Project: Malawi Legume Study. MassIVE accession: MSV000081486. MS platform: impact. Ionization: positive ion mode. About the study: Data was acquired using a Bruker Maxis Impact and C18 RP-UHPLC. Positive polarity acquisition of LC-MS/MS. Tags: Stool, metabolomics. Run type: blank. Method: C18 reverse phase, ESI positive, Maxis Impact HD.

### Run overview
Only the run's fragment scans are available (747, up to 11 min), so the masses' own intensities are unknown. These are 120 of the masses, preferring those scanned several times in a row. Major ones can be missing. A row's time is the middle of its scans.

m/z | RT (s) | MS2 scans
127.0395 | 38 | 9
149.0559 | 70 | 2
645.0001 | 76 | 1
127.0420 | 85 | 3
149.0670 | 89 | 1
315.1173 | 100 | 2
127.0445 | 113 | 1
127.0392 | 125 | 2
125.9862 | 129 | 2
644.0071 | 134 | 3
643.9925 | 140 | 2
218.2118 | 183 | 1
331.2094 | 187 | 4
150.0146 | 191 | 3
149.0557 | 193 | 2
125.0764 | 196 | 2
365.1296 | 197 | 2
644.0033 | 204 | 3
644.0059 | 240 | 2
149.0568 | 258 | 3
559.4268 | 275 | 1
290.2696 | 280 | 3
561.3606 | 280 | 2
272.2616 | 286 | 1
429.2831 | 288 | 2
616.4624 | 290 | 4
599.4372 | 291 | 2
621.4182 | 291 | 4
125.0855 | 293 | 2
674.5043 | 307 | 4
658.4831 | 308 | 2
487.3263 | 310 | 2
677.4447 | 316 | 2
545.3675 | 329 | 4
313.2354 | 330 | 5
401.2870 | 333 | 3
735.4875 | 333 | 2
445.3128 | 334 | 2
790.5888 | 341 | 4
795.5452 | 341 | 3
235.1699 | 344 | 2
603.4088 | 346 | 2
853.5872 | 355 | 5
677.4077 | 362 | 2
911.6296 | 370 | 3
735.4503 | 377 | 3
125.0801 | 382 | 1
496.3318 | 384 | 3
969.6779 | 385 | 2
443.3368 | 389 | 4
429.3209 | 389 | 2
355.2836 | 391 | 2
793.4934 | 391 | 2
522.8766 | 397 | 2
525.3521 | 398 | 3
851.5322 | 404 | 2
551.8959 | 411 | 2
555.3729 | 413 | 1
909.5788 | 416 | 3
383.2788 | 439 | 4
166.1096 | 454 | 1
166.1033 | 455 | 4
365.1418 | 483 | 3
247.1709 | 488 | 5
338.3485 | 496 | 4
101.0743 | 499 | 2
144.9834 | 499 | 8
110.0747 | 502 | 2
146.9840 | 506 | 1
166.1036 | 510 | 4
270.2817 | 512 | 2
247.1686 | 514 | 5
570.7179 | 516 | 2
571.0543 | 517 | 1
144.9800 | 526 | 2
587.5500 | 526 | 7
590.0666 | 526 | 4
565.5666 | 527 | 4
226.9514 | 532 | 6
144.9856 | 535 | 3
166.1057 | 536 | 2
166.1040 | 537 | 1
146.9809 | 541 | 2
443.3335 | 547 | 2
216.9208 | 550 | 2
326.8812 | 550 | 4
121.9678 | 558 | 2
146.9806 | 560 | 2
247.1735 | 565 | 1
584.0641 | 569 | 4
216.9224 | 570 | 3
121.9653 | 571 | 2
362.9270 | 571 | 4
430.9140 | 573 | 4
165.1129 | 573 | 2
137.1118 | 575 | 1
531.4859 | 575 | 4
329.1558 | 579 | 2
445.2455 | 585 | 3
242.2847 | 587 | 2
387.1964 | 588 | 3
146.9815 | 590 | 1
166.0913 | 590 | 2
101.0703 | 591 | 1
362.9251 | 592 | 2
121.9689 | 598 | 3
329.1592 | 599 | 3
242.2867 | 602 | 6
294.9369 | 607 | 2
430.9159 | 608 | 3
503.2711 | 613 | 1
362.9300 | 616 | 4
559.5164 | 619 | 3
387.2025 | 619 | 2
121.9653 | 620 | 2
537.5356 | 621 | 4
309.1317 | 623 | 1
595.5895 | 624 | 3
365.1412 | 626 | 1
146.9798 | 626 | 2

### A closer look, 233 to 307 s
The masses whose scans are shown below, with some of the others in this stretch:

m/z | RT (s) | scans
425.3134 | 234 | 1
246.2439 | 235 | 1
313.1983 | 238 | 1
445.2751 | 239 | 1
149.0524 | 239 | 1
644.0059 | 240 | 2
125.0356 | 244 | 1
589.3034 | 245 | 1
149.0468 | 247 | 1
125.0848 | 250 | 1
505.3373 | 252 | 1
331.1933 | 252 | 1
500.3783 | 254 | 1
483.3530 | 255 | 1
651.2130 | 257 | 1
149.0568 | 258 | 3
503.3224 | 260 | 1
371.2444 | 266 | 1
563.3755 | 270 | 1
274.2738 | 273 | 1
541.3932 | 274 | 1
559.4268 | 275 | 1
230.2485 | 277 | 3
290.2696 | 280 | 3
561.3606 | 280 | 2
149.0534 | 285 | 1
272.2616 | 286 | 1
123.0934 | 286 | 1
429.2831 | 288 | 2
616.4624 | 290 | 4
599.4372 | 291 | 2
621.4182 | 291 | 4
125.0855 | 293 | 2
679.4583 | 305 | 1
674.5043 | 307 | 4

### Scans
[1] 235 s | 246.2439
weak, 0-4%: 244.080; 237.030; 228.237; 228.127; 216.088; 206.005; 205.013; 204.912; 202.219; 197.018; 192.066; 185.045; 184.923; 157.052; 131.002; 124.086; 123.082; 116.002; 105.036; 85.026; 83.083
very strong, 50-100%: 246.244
Best ion formula, uncertain: C14H32NO2+. This scan alone may not settle the call.

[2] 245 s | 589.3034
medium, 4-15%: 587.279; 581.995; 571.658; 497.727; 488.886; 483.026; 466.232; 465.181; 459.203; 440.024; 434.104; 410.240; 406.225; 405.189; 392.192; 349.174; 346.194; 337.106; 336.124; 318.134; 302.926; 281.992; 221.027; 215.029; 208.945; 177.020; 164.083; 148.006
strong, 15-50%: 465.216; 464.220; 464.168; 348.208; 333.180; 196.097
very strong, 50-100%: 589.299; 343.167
Tentatively C=CC1=C(C)C(CC2=NC(=Cc3[nH]c(CC4NC(=O)C(C)=C4CC)c(C)c3CCC(=O)O)C(CCC(=O)O)=C2C)NC1=O (C33H40N4O6, [M+H]+). This scan alone may not settle the call.
Candidates for C33H40N4O6 [M+H]+, with the chance of each: 0.62 C=CC1=C(C)C(CC2=NC(=Cc3[nH]c(CC4NC(=O)C(C)=C4CC)c(C)c3CCC(=O)O)C(CCC(=O)O)=C2C)NC1=O; 0.38 something else
Annotated peaks: 589.299 precursor; 466.232 C26H32N3O5+; 465.181 C24H25N4O6+; 459.203 C26H27N4O4+; 406.225 C22H32NO6+; 349.174 C18H25N2O5+; 348.208 C22H26N3O+; 346.194 C22H24N3O+; 337.106 C20H17O5+; 336.124 C20H18NO4+; 333.180 C18H25N2O4+; 318.134 C17H20NO5+; 215.029 C7H7N2O6+; 196.097 C10H14NO3+

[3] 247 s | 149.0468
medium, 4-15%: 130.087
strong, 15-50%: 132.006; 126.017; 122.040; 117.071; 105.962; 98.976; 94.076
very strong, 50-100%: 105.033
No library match. Candidate ion formulas, none certain: C6H5N4O+, score 0.33.

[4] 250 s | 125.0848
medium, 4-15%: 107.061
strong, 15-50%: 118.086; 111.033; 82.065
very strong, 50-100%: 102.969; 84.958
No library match. No formula scored well. Low-mass fragments fit 82.065 C5H8N+.

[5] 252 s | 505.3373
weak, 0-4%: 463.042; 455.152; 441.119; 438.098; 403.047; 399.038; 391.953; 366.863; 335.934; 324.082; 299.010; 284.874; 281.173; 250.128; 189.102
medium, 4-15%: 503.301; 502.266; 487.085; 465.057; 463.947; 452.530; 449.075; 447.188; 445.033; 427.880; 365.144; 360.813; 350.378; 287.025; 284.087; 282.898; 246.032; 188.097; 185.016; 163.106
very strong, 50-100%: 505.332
Best ion formula, uncertain: C24H50NaO9+. Another ion of the same compound would help confirm this.

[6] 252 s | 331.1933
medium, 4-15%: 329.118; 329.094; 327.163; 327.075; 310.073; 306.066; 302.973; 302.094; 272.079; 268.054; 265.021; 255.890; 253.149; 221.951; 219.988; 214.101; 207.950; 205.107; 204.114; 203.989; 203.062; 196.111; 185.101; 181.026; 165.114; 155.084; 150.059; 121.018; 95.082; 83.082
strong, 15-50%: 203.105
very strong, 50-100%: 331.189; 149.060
Likely formula C20H26O4 ([M+H]+, ion C20H27O4+). This scan alone may not settle the call.
Annotated peaks: 331.189 precursor; 149.060 C9H9O2+

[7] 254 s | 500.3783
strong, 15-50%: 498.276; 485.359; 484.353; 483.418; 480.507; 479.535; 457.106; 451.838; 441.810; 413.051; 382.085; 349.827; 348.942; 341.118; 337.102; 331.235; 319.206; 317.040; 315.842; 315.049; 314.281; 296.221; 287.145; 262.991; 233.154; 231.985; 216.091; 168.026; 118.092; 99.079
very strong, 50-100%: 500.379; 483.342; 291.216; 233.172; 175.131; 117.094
Best ion formula, uncertain: C24H54NO9+. Some main peaks are unassigned, so the spectrum may be mixed.

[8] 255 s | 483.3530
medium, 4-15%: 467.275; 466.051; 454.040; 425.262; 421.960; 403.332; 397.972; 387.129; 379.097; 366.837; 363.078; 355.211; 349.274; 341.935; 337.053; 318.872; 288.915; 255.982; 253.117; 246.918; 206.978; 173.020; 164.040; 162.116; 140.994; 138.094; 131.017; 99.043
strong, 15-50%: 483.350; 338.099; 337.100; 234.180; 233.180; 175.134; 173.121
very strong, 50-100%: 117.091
[M+H]+ of C24H50O9, probably PPG (8), CC(O)COC(C)COC(C)COC(C)COC(C)COC(C)COC(C)COC(C)CO. Likely class: Organooxygen compounds.
Candidates for C24H50O9 [M+H]+, with the chance of each: 0.83 PPG (8), CC(O)COC(C)COC(C)COC(C)COC(C)COC(C)COC(C)COC(C)CO; 0.05 CC(O)COC(C)COC(C)COC(C)COCC(C)OCC(C)OCC(C)OCC(C)O; 0.12 something else
Annotated peaks: 483.350 precursor; 349.274 C22H37O3+; 175.134 C9H19O3+; 117.091 C6H13O2+; 99.043 C5H7O2+

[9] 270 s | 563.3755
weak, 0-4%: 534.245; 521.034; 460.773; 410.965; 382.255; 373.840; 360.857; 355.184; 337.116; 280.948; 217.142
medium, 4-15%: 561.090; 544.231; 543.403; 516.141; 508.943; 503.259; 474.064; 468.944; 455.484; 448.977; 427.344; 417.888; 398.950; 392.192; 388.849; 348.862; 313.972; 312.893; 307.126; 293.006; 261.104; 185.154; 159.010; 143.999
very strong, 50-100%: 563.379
The ion is C27H56NaO10+. Another ion of the same compound would help confirm this.

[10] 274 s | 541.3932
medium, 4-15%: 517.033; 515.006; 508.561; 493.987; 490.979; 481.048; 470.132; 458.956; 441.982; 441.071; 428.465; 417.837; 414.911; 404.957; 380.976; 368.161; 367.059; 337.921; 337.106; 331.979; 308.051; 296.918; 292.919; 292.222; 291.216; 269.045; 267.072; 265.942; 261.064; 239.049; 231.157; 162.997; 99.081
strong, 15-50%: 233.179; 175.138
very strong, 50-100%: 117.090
Best ion formula, uncertain: C27H57O10+.
Candidates for C27H56O10 [M+H]+, with the chance of each: 0.40 PPG (9), CC(O)COC(C)COC(C)COC(C)COC(C)COC(C)COC(C)COC(C)COC(C)CO; 0.60 something else
Annotated peaks: 291.216 C15H31O5+; 117.090 C6H13O2+; 99.081 C6H11O+

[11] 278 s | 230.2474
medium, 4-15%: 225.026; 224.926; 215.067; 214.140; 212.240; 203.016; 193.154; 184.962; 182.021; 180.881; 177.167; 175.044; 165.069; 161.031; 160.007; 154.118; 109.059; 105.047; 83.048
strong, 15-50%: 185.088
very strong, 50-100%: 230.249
Best ion formula, uncertain: C14H32NO+. This scan alone may not settle the call.

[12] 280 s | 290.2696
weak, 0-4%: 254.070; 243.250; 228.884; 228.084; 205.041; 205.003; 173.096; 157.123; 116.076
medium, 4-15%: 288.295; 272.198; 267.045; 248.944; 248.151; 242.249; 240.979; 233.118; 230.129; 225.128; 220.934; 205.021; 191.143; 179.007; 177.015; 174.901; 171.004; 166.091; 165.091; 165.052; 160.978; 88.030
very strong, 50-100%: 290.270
Best ion formula, uncertain: C16H36NO3+. This scan alone may not settle the call.

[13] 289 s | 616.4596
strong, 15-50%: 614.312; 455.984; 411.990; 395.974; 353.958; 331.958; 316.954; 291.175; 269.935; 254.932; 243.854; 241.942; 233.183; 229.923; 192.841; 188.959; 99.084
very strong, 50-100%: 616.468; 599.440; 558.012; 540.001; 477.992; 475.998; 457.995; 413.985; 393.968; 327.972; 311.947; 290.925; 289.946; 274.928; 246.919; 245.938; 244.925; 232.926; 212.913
Best ion formula, uncertain: C30H66NO11+. This scan alone may not settle the call. Some main peaks are unassigned, so the spectrum may be mixed.

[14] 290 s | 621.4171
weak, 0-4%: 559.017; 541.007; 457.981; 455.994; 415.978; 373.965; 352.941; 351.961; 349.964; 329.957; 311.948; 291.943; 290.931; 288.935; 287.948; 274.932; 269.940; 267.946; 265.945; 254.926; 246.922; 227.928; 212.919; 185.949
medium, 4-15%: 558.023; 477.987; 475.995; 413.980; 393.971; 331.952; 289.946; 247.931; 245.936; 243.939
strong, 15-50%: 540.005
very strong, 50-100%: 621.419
The ion is C30H62NaO11+. Another ion of the same compound would help confirm this.

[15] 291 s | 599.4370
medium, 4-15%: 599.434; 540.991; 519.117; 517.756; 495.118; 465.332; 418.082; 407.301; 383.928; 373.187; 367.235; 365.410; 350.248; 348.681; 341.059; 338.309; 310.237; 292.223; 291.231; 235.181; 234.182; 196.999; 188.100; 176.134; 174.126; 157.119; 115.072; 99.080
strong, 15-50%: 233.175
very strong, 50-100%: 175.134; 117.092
Tentatively PPG (10), CC(O)COC(C)COC(C)COC(C)COC(C)COC(C)COC(C)COC(C)COC(C)COC(C)CO (C30H62O11, [M+H]+).
Candidates for C30H62O11 [M+H]+, with the chance of each: 0.52 PPG (10), CC(O)COC(C)COC(C)COC(C)COC(C)COC(C)COC(C)COC(C)COC(C)COC(C)CO; 0.17 CC(O)COC(C)COC(C)COC(C)COC(C)COCC(C)OCC(C)OCC(C)OCC(C)OCC(C)O; 0.31 something else
Annotated peaks: 599.434 precursor; 407.301 C21H43O7+; 367.235 C17H35O8+; 291.231 C19H31O2+; 233.175 C12H25O4+; 175.134 C9H19O3+; 117.092 C6H13O2+; 99.080 C6H11O+

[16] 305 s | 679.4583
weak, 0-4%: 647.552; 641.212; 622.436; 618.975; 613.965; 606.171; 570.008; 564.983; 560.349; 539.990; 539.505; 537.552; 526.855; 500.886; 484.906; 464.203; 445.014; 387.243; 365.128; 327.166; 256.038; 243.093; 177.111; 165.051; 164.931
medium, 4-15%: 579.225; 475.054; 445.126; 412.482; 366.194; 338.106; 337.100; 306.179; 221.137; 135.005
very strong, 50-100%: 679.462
Best ion formula, uncertain: C33H68NaO12+. Another ion of the same compound would help confirm this.

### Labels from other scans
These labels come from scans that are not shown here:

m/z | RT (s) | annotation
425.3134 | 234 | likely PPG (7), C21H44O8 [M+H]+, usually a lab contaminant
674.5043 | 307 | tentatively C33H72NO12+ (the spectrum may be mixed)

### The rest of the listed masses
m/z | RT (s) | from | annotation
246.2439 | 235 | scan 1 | tentatively C14H32NO2+
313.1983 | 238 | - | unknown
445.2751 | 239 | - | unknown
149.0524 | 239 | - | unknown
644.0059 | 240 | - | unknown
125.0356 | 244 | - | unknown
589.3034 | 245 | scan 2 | tentatively C=CC1=C(C)C(CC2=NC(=Cc3[nH]c(CC4NC(=O)C(C)=C4CC)c(C)c3CCC(=O)O)C(CCC(=O)O)=C2C)NC1=O, C33H40N4O6 [M+H]+
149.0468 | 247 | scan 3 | unknown
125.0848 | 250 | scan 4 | unknown
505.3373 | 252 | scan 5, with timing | probably [M+Na]+ of the molecule that gives 483.3530 (likely PPG (8)), usually a lab contaminant
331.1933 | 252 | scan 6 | probably C20H26O4 [M+H]+
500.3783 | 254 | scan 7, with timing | probably [M+NH4]+ of the molecule that gives 483.3530 (likely PPG (8)), usually a lab contaminant
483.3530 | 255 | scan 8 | likely PPG (8), C24H50O9 [M+H]+, usually a lab contaminant
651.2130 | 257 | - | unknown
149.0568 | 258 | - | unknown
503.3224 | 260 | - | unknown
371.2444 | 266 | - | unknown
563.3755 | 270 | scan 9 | probably C27H56NaO10+
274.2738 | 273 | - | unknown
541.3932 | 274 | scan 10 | tentatively C27H57O10+
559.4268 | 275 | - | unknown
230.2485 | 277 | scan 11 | tentatively C14H32NO+
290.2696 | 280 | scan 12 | tentatively C16H36NO3+
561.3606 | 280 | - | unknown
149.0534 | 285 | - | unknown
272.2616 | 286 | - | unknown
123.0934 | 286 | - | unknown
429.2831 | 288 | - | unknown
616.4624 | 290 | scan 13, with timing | probably [M+NH4]+ of the molecule that gives 599.4372 (tentatively PPG (10)), usually a lab contaminant
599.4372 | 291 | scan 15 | tentatively PPG (10), C30H62O11 [M+H]+, usually a lab contaminant
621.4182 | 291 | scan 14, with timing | probably [M+Na]+ of the molecule that gives 599.4372 (tentatively PPG (10)), usually a lab contaminant
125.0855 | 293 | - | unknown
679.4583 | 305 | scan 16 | tentatively C33H68NaO12+

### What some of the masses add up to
- At 255 s, 3 masses probably come from one molecule, likely PPG (8) (C24H50O9), usually a lab contaminant: 483.3530 [M+H]+, 505.3373 [M+Na]+ and 500.3783 [M+NH4]+.
- At 291 s, 3 masses probably come from one molecule, tentatively PPG (10) (C30H62O11), usually a lab contaminant: 599.4372 [M+H]+, 621.4182 [M+Na]+ and 616.4624 [M+NH4]+.